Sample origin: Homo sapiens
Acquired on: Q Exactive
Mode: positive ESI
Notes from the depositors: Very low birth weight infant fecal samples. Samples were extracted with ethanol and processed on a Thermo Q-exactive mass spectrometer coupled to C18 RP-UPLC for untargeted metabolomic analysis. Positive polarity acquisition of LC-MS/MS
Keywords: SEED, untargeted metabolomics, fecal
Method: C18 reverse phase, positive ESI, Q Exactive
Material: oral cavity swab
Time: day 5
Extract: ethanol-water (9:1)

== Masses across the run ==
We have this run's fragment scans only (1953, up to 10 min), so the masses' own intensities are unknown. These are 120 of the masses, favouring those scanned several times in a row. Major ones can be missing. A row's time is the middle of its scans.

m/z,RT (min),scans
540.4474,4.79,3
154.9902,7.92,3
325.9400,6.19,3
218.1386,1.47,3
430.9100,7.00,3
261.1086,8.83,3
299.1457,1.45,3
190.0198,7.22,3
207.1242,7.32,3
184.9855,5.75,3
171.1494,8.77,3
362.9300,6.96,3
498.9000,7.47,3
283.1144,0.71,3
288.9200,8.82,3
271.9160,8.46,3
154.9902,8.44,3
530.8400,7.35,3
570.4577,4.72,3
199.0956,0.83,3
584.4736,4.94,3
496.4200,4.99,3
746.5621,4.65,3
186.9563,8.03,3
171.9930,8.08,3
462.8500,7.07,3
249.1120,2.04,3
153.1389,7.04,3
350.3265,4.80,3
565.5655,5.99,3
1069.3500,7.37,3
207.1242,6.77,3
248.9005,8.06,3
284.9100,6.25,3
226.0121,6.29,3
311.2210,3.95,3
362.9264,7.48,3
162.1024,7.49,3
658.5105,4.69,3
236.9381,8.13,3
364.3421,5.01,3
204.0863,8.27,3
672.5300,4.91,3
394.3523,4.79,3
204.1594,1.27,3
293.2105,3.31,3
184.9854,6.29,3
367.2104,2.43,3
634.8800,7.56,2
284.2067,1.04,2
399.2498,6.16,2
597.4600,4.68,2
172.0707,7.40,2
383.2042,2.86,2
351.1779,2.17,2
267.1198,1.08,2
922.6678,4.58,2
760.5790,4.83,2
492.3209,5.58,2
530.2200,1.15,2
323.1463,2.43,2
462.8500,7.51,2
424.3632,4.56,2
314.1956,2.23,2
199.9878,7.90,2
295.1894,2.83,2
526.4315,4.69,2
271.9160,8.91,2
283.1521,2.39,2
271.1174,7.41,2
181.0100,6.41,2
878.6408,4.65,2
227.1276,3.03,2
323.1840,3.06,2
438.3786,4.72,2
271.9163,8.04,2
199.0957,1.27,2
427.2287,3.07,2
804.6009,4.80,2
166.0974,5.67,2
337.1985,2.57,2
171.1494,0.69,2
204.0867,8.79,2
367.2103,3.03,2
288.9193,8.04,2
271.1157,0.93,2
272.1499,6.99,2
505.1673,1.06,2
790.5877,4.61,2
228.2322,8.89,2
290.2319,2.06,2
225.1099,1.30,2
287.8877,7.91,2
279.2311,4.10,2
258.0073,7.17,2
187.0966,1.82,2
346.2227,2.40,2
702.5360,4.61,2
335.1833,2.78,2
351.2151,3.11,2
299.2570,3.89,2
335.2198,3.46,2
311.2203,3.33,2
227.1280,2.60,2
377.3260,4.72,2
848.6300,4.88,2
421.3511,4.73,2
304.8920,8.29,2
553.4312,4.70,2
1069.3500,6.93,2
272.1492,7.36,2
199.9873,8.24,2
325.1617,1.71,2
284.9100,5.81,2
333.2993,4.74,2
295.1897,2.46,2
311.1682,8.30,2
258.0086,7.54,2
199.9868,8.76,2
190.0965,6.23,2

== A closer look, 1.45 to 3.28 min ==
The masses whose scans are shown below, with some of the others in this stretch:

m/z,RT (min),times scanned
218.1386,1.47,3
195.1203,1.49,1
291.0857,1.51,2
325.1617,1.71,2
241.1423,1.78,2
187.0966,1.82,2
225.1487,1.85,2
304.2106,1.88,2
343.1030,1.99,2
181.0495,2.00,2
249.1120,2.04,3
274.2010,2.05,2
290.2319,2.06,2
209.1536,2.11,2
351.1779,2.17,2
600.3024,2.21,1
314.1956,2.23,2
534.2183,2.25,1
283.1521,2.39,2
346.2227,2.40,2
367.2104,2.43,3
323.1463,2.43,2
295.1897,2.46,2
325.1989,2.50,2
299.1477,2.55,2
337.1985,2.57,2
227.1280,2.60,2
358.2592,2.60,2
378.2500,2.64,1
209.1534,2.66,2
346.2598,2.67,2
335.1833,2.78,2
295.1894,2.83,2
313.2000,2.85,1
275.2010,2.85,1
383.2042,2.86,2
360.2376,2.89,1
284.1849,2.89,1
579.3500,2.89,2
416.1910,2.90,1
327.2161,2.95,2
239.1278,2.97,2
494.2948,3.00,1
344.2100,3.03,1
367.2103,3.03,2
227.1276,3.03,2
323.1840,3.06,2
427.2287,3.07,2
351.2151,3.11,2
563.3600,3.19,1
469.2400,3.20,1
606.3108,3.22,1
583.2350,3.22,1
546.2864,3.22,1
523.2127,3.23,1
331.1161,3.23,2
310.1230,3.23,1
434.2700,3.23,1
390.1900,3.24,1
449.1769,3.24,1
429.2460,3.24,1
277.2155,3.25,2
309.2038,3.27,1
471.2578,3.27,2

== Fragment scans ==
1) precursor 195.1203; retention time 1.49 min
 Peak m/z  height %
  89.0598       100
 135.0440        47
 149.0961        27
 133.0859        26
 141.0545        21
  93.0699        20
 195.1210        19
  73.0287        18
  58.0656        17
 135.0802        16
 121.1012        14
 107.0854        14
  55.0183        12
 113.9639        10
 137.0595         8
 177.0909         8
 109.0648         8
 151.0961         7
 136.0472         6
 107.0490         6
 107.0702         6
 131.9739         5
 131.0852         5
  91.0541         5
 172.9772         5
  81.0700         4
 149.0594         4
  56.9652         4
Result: Ion formula probably C11H16NO2+. What was isolated is the M+1 isotope of that ion. (p = 0.53)

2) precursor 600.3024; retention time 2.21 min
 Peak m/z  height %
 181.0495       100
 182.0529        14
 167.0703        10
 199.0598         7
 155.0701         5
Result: Ion formula probably C29H46NO12+. (p = 0.51).
Annotated peaks:
  199.0598 C9H11O5+
  181.0495 C9H9O4+
  167.0703 C9H11O3+
  155.0701 C8H11O3+

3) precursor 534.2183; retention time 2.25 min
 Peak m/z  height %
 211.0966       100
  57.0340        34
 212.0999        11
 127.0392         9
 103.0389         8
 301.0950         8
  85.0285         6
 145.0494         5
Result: C23H36NO13+; most likely C23H32O13 as [M+NH4]+. No structure assigned. (p = 0.89).
Annotated peaks:
  211.0966 C11H15O4+
  145.0494 C6H9O4+
  127.0392 C6H7O3+
  103.0389 C4H7O3+
  85.0285 C4H5O2+
  57.0340 C3H5O+

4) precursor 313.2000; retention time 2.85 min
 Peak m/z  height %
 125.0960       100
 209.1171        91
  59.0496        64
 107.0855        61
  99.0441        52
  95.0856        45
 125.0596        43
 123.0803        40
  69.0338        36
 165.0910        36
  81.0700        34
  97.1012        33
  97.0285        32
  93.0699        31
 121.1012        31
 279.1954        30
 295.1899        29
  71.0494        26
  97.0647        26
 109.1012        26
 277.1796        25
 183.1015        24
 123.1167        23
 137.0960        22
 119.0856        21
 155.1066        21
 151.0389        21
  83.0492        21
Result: Ion formula probably C17H29O5+. (p = 0.74).
Annotated peaks:
  295.1899 C17H27O4+ (loss of H2O)
  277.1796 C17H25O3+ (loss of 2 H2O)
  209.1171 C12H17O3+ (loss of C5H12O2)
  183.1015 C10H15O3+ (loss of C7H14O2)
  165.0910 C10H13O2+ (loss of C7H16O3)
  155.1066 C9H15O2+ (loss of C8H14O3)
  151.0389 C8H7O3+
  137.0960 C9H13O+ (loss of C8H16O4)
  125.0960 C8H13O+ (loss of C9H16O4)
  125.0596 C7H9O2+ (loss of C10H20O3)
  123.1167 C9H15+ (loss of C8H14O5)
  123.0803 C8H11O+ (loss of C9H18O4)
  121.1012 C9H13+ (loss of C8H16O5)
  119.0856 C9H11+ (loss of C8H18O5)
  109.1012 C8H13+
  107.0855 C8H11+
  99.0441 C5H7O2+
  97.1012 C7H13+
  97.0647 C6H9O+
  97.0285 C5H5O2+
  95.0856 C7H11+
  93.0699 C7H9+
  83.0492 C5H7O+
  81.0700 C6H9+
  71.0494 C4H7O+
  69.0338 C4H5O+
  59.0496 C3H7O+

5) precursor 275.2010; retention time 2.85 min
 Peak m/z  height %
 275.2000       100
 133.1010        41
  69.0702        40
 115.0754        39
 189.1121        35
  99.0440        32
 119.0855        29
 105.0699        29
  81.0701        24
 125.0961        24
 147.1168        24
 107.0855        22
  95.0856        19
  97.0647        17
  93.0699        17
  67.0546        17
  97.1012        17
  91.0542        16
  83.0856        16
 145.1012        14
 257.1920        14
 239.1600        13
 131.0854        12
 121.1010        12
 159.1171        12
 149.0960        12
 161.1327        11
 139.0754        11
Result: Composition C18H27O2+; not identified further. (p = 1.00).
Annotated peaks:
  275.2000 C18H27O2+ (precursor)
  161.1327 C12H17+ (loss of C6H10O2)
  159.1171 C12H15+ (loss of C6H12O2)
  149.0960 C10H13O+ (loss of C8H14O)
  147.1168 C11H15+ (loss of C7H12O2)
  145.1012 C11H13+ (loss of C7H14O2)
  139.0754 C8H11O2+ (loss of C10H16)
  133.1010 C10H13+ (loss of C8H14O2)
  131.0854 C10H11+ (loss of C8H16O2)
  125.0961 C8H13O+ (loss of C10H14O)
  121.1010 C9H13+ (loss of C9H14O2)
  119.0855 C9H11+ (loss of C9H16O2)
  115.0754 C6H11O2+ (loss of C12H16)
  107.0855 C8H11+ (loss of C10H16O2)
  105.0699 C8H9+ (loss of C10H18O2)
  99.0440 C5H7O2+ (loss of C13H20)
  97.1012 C7H13+ (loss of C11H14O2)
  97.0647 C6H9O+ (loss of C12H18O)
  95.0856 C7H11+ (loss of C11H16O2)
  93.0699 C7H9+ (loss of C11H18O2)
  91.0542 C7H7+ (loss of C11H20O2)
  83.0856 C6H11+ (loss of C12H16O2)
  81.0701 C6H9+ (loss of C12H18O2)
  69.0702 C5H9+
  67.0546 C5H7+

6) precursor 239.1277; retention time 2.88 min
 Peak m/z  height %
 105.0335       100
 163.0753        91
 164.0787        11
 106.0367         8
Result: C13H19O4+; most likely C13H18O4 as [M+H]+. No structure assigned. (p = 0.96). Likely class: Benzene and substituted derivatives.
Annotated peaks:
  163.0753 C10H11O2+ (loss of C3H8O2)
  105.0335 C7H5O+ (loss of C6H14O3)

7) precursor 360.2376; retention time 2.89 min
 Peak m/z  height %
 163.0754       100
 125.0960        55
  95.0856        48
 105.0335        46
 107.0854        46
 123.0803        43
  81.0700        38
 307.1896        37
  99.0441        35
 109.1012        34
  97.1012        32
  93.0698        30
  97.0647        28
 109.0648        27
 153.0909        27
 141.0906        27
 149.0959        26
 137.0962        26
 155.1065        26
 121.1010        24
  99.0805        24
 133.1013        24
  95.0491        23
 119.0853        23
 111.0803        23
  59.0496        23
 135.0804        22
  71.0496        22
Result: C18H34NO6+; most likely C18H30O6 as [M+NH4]+. No structure assigned. (p = 0.94).
Annotated peaks:
  307.1896 C18H27O4+ (loss of 2 H2O + NH3)
  163.0754 C10H11O2+
  155.1065 C9H15O2+
  153.0909 C9H13O2+
  149.0959 C10H13O+
  141.0906 C8H13O2+
  137.0962 C9H13O+
  135.0804 C9H11O+
  133.1013 C10H13+
  125.0960 C8H13O+
  123.0803 C8H11O+
  121.1010 C9H13+
  119.0853 C9H11+
  111.0803 C7H11O+
  109.1012 C8H13+
  109.0648 C7H9O+
  107.0854 C8H11+
  105.0335 C7H5O+
  99.0805 C6H11O+
  99.0441 C5H7O2+
  97.1012 C7H13+
  97.0647 C6H9O+
  95.0856 C7H11+
  95.0491 C6H7O+
  93.0698 C7H9+
  81.0700 C6H9+
  71.0496 C4H7O+
  59.0496 C3H7O+

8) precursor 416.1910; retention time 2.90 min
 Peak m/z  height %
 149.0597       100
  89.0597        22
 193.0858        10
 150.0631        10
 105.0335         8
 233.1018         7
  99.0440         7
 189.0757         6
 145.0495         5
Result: C19H30NO9+; most likely C19H26O9 as [M+NH4]+. No structure assigned. (p = 0.99). Likely class: Benzene and substituted derivatives.
Possible structures for C19H26O9 [M+NH4]+ (probability):
  O=C(CCC(=O)OCCOCCOC(=O)c1ccccc1)OCCOCCO (in silico): 0.21
  other: 0.79
Annotated peaks:
  233.1018 C10H17O6+ (loss of C9H13NO3)
  193.0858 C11H13O3+
  189.0757 C8H13O5+
  149.0597 C9H9O2+
  145.0495 C6H9O4+
  105.0335 C7H5O+
  99.0440 C5H7O2+
  89.0597 C4H9O2+

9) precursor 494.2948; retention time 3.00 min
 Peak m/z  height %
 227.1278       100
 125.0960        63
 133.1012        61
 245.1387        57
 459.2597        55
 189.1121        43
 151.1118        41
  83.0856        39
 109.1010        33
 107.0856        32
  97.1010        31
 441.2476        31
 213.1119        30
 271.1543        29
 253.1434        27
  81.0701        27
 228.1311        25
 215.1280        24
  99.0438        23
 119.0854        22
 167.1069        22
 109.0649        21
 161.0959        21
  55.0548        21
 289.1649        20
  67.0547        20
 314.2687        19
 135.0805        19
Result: Ion formula probably C23H44NO10+.
Annotated peaks:
  459.2597 C23H39O9+ (loss of H2O + NH3)
  441.2476 C23H37O8+ (loss of 2 H2O + NH3)
  314.2687 C18H36NO3+ (loss of C5H8O7)
  289.1649 C14H25O6+
  271.1543 C14H23O5+
  253.1434 C14H21O4+
  245.1387 C12H21O5+
  227.1278 C12H19O4+
  215.1280 C11H19O4+
  213.1119 C11H17O4+
  189.1121 C9H17O4+
  167.1069 C10H15O2+
  161.0959 C11H13O+
  151.1118 C10H15O+
  135.0805 C9H11O+
  133.1012 C10H13+
  125.0960 C8H13O+
  119.0854 C9H11+
  109.1010 C8H13+
  109.0649 C7H9O+
  107.0856 C8H11+
  99.0438 C5H7O2+
  97.1010 C7H13+
  83.0856 C6H11+
  81.0701 C6H9+
  67.0547 C5H7+
  55.0548 C4H7+

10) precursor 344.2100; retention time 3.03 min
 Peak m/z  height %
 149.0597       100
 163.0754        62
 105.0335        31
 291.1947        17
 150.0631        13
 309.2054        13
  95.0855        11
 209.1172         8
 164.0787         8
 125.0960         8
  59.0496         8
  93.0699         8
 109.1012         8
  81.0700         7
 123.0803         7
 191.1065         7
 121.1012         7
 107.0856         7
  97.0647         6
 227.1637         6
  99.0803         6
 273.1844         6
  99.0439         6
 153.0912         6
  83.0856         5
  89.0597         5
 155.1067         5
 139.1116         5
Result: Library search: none. Formula: undetermined. Fragments with one fitting formula: 121.1012 C9H13+, 109.1012 C8H13+, 107.0856 C8H11+, 95.0855 C7H11+, 93.0699 C7H9+, 89.0597 C4H9O2+, 83.0856 C6H11+, 81.0700 C6H9+, 59.0496 C3H7O+.

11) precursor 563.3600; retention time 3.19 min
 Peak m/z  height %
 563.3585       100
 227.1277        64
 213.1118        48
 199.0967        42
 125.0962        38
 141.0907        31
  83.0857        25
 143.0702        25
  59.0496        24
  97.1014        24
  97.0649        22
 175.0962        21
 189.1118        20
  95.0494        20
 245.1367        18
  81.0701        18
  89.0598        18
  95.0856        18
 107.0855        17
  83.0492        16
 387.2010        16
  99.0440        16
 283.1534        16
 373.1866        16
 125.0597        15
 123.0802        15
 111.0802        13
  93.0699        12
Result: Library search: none. Formula candidates: C32H51O8+, score 0.22. Fragments with one fitting formula: 107.0855 C8H11+, 97.1014 C7H13+, 95.0856 C7H11+, 93.0699 C7H9+, 89.0598 C4H9O2+, 83.0857 C6H11+, 81.0701 C6H9+, 59.0496 C3H7O+.

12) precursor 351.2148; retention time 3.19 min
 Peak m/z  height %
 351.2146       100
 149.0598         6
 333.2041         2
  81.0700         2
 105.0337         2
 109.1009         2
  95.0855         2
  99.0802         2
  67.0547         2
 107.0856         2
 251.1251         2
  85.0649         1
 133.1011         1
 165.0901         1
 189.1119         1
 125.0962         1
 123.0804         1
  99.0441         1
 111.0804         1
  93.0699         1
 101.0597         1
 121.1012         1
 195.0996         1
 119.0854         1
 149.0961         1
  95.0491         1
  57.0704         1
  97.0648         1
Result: C20H31O5+; most likely C20H30O5 as [M+H]+. No structure assigned. A better scan would help confirm this. (p = 0.76).
Annotated peaks:
  351.2146 C20H31O5+ (precursor)
  333.2041 C20H29O4+ (loss of H2O)
  189.1119 C9H17O4+ (loss of C11H14O)
  165.0901 C10H13O2+ (loss of C10H18O3)
  149.0961 C10H13O+
  149.0598 C9H9O2+
  133.1011 C10H13+
  125.0962 C8H13O+
  123.0804 C8H11O+
  121.1012 C9H13+
  119.0854 C9H11+
  111.0804 C7H11O+
  109.1009 C8H13+
  107.0856 C8H11+
  105.0337 C7H5O+
  101.0597 C5H9O2+
  99.0802 C6H11O+
  99.0441 C5H7O2+
  97.0648 C6H9O+
  95.0855 C7H11+
  95.0491 C6H7O+
  93.0699 C7H9+
  85.0649 C5H9O+
  81.0700 C6H9+
  67.0547 C5H7+
  57.0704 C4H9+

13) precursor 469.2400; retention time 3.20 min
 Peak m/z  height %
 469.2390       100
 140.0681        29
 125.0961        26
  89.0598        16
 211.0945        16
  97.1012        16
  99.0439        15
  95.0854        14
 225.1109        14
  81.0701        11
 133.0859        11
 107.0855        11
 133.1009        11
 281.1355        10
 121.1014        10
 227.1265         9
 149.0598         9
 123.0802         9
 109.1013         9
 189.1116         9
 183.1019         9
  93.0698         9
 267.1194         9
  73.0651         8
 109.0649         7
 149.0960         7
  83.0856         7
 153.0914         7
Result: C22H38NaO9+; most likely C22H38O9 as [M+Na]+. No structure assigned. A better scan would help confirm this. (p = 0.83).
Annotated peaks:
  469.2390 C22H38NaO9+ (precursor)
  281.1355 C13H22NaO5+ (loss of C9H16O4)
  267.1194 C12H20NaO5+
  211.0945 C9H16NaO4+
  189.1116 C9H17O4+
  183.1019 C10H15O3+
  153.0914 C9H13O2+
  149.0960 C10H13O+
  149.0598 C9H9O2+
  133.1009 C10H13+
  133.0859 C6H13O3+
  125.0961 C8H13O+
  123.0802 C8H11O+
  121.1014 C9H13+
  109.1013 C8H13+
  109.0649 C7H9O+
  107.0855 C8H11+
  99.0439 C5H7O2+
  97.1012 C7H13+
  95.0854 C7H11+
  93.0698 C7H9+
  89.0598 C4H9O2+
  83.0856 C6H11+
  81.0701 C6H9+
  73.0651 C4H9O+

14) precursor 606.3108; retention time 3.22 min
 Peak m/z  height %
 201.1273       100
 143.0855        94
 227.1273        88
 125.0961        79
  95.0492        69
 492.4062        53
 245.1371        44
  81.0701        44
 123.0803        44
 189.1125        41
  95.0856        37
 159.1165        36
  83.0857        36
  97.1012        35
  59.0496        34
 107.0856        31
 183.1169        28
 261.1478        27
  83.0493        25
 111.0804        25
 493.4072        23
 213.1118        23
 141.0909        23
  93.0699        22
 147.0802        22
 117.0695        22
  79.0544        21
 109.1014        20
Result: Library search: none. Formula candidates: C28H48NO13+, score 0.32. Fragments with one fitting formula: 159.1165 C12H15+, 143.0855 C11H11+, 117.0695 C9H9+, 109.1014 C8H13+, 107.0856 C8H11+, 97.1012 C7H13+, 95.0856 C7H11+, 93.0699 C7H9+, 83.0857 C6H11+, 81.0701 C6H9+, 79.0544 C6H7+, 59.0496 C3H7O+.

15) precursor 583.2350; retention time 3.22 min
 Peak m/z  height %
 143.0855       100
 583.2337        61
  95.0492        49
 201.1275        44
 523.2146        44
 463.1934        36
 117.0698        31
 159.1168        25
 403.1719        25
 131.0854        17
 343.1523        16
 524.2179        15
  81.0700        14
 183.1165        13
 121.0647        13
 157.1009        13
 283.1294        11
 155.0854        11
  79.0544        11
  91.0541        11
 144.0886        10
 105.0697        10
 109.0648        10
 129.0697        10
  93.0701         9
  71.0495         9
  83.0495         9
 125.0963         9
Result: Ion formula probably C26H40NaO13+. (p = 0.74).
Annotated peaks:
  583.2337 C26H40NaO13+ (precursor)
  523.2146 C24H36NaO11+ (loss of C2H4O2)
  403.1719 C20H28NaO7+ (loss of C6H12O6)
  343.1523 C18H24NaO5+
  283.1294 C16H20NaO3+
  201.1275 C14H17O+
  183.1165 C14H15+
  159.1168 C12H15+
  157.1009 C12H13+
  155.0854 C12H11+
  143.0855 C11H11+
  131.0854 C10H11+
  129.0697 C10H9+
  125.0963 C8H13O+
  121.0647 C8H9O+
  117.0698 C9H9+
  109.0648 C7H9O+
  105.0697 C8H9+
  95.0492 C6H7O+
  93.0701 C7H9+
  91.0541 C7H7+
  83.0495 C5H7O+
  81.0700 C6H9+
  79.0544 C6H7+
  71.0495 C4H7O+

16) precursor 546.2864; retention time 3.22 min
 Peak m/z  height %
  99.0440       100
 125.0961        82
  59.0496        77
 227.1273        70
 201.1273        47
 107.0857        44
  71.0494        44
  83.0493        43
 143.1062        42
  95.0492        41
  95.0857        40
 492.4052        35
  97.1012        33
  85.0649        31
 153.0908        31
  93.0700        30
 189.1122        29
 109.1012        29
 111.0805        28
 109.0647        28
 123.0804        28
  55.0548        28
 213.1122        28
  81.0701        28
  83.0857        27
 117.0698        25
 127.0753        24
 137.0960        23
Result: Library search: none. Formula: undetermined. Fragments with one fitting formula: 117.0698 C9H9+, 109.1012 C8H13+, 107.0857 C8H11+, 97.1012 C7H13+, 95.0857 C7H11+, 93.0700 C7H9+, 83.0857 C6H11+, 81.0701 C6H9+, 59.0496 C3H7O+, 55.0548 C4H7+.

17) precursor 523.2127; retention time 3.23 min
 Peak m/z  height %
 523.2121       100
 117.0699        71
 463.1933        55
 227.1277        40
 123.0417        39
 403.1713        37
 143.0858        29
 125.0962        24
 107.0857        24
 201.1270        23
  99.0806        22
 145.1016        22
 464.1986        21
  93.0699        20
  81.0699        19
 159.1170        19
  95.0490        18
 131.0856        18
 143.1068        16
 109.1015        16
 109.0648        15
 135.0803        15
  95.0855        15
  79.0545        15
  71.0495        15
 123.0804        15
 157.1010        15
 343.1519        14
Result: C24H36NaO11+; most likely C24H36O11 as [M+Na]+. No structure assigned. This ion alone may not settle the call. (p = 0.80).
Annotated peaks:
  523.2121 C24H36NaO11+ (precursor)
  463.1933 C22H32NaO9+ (loss of C2H4O2)
  403.1713 C20H28NaO7+ (loss of C4H8O4)
  343.1519 C18H24NaO5+ (loss of C6H12O6)
  227.1277 C12H19O4+
  201.1270 C14H17O+
  159.1170 C12H15+
  157.1010 C12H13+
  145.1016 C11H13+
  143.1068 C8H15O2+
  143.0858 C11H11+
  135.0803 C9H11O+
  131.0856 C10H11+
  125.0962 C8H13O+
  123.0804 C8H11O+
  123.0417 C5H8NaO2+
  117.0699 C9H9+
  109.1015 C8H13+
  109.0648 C7H9O+
  107.0857 C8H11+
  99.0806 C6H11O+
  95.0855 C7H11+
  95.0490 C6H7O+
  93.0699 C7H9+
  81.0699 C6H9+
  79.0545 C6H7+
  71.0495 C4H7O+

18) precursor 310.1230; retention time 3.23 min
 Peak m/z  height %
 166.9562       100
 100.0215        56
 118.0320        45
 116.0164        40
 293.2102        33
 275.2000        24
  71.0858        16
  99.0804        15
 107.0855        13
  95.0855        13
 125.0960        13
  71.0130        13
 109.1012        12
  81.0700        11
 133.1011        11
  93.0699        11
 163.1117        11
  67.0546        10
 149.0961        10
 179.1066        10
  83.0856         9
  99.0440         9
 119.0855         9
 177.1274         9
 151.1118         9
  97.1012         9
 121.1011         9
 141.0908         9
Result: C12H25NO4PS+; most likely C12H24NO4PS as [M+H]+. No structure assigned. A better scan would help confirm this. (p = 0.76).
Annotated peaks:
  166.9562 C3H4O4PS+ (loss of C9H21N)
  163.1117 C11H15O+
  151.1118 C10H15O+
  149.0961 C10H13O+
  133.1011 C10H13+
  125.0960 C8H13O+ (loss of C4H12NO3PS)
  121.1011 C9H13+
  119.0855 C9H11+
  118.0320 C4H8NOS+ (loss of C8H17O3P)
  116.0164 C4H6NOS+ (loss of C8H19O3P)
  109.1012 C8H13+
  107.0855 C8H11+
  100.0215 C4H6NS+
  99.0804 C6H11O+
  97.1012 C7H13+
  95.0855 C7H11+
  93.0699 C7H9+
  83.0856 C6H11+
  81.0700 C6H9+
  71.0858 C5H11+
  67.0546 C5H7+

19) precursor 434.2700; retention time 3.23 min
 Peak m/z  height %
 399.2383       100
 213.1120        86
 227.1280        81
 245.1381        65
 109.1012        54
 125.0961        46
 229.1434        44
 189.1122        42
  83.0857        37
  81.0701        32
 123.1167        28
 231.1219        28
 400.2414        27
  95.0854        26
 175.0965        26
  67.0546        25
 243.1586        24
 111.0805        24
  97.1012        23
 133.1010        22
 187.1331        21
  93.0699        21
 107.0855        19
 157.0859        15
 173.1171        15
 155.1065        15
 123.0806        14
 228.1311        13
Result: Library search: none. Formula: undetermined. Fragments with one fitting formula: 133.1010 C10H13+, 123.1167 C9H15+, 109.1012 C8H13+, 107.0855 C8H11+, 97.1012 C7H13+, 95.0854 C7H11+, 93.0699 C7H9+, 83.0857 C6H11+, 81.0701 C6H9+, 67.0546 C5H7+.

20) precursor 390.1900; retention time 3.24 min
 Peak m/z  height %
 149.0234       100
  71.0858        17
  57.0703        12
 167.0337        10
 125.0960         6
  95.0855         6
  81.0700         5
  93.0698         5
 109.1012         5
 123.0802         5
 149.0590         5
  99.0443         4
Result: Ion formula probably C21H28NO6+. The call may need more than this one scan. (p = 0.50).
Annotated peaks:
  167.0337 C8H7O4+
  149.0590 C9H9O2+
  149.0234 C8H5O3+
  125.0960 C8H13O+
  123.0802 C8H11O+
  109.1012 C8H13+
  99.0443 C5H7O2+
  95.0855 C7H11+
  93.0698 C7H9+
  81.0700 C6H9+
  71.0858 C5H11+
  57.0703 C4H9+

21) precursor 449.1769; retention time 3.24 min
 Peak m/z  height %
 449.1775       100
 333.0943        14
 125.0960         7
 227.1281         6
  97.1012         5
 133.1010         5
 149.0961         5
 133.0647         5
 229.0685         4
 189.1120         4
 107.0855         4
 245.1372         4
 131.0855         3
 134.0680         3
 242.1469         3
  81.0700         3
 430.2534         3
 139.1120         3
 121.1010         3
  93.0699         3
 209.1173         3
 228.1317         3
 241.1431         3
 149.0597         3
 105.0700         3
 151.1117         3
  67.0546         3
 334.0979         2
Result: Ion formula probably C21H30NaO9+. (p = 0.63).
Annotated peaks:
  449.1775 C21H30NaO9+ (precursor)
  333.0943 C15H18NaO7+ (loss of C6H12O2)
  241.1431 C13H21O4+
  229.0685 C8H14NaO6+
  227.1281 C12H19O4+
  209.1173 C12H17O3+
  189.1120 C9H17O4+
  151.1117 C10H15O+
  149.0961 C10H13O+
  149.0597 C9H9O2+
  139.1120 C9H15O+
  133.1010 C10H13+
  133.0647 C9H9O+
  131.0855 C10H11+
  125.0960 C8H13O+
  121.1010 C9H13+
  107.0855 C8H11+
  105.0700 C8H9+
  97.1012 C7H13+
  93.0699 C7H9+
  81.0700 C6H9+
  67.0546 C5H7+

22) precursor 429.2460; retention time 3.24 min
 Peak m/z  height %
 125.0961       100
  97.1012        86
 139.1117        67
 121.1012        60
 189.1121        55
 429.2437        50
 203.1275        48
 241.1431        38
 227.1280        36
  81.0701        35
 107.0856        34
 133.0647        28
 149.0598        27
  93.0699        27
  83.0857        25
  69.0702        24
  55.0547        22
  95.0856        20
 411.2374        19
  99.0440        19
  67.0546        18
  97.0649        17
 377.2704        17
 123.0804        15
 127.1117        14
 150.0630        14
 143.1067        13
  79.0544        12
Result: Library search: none. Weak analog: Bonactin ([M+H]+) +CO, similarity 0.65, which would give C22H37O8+. Formula candidates: C22H37O8+, score 0.47. Neutral losses: H2O to 411.2374. Fragments with one fitting formula: 121.1012 C9H13+, 107.0856 C8H11+, 97.1012 C7H13+, 95.0856 C7H11+, 93.0699 C7H9+, 83.0857 C6H11+, 81.0701 C6H9+, 79.0544 C6H7+, 69.0702 C5H9+, 67.0546 C5H7+, 55.0547 C4H7+.

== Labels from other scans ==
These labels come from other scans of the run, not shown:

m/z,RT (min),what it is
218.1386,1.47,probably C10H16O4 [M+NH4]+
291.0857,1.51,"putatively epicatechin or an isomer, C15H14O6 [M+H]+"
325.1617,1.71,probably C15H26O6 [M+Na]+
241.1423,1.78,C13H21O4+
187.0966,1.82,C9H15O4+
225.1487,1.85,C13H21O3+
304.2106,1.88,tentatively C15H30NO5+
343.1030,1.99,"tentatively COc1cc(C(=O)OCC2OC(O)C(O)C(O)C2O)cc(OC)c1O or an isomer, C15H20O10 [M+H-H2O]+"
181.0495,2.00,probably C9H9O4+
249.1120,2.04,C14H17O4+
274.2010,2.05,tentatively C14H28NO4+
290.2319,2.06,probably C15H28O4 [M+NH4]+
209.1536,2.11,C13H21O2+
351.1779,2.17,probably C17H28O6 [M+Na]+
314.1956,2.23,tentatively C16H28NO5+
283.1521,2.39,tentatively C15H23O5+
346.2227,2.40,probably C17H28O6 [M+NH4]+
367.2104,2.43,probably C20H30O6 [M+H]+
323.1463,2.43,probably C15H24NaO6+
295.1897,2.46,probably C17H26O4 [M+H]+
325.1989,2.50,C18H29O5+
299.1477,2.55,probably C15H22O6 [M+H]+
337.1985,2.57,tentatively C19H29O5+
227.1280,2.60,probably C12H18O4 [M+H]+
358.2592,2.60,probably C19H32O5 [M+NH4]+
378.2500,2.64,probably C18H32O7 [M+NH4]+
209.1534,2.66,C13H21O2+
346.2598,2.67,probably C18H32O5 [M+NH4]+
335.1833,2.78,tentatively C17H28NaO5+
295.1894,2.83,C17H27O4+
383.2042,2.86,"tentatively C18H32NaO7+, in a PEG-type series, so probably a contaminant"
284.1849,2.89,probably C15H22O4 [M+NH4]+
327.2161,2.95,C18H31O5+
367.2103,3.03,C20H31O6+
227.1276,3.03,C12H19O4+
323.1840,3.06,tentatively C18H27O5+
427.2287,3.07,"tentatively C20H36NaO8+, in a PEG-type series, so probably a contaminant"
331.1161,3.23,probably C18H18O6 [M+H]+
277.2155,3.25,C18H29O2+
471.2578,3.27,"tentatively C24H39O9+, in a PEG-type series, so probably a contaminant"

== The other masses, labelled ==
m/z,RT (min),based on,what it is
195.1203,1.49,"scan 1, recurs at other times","perhaps an isotope peak of C11H16NO2+ (perhaps background, or a peak's tail)"
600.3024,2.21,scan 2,tentatively C29H46NO12+
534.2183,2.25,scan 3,probably C23H32O13 [M+NH4]+
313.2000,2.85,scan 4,tentatively C17H29O5+
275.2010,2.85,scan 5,C18H27O2+
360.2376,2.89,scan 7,probably C18H30O6 [M+NH4]+
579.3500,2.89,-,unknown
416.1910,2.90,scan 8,probably C19H26O9 [M+NH4]+
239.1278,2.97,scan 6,probably C13H18O4 [M+H]+
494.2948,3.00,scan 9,tentatively C23H44NO10+
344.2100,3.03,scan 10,unknown
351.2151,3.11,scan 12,probably C20H30O5 [M+H]+
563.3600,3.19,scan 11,unknown
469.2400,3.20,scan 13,probably C22H38O9 [M+Na]+
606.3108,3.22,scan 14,unknown
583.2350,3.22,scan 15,tentatively C26H40NaO13+
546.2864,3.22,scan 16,unknown
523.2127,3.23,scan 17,probably C24H36O11 [M+Na]+
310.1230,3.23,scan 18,probably C12H24NO4PS [M+H]+
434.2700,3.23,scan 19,unknown
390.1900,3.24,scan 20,tentatively C21H28NO6+
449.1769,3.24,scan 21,tentatively C21H30NaO9+
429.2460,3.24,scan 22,unknown
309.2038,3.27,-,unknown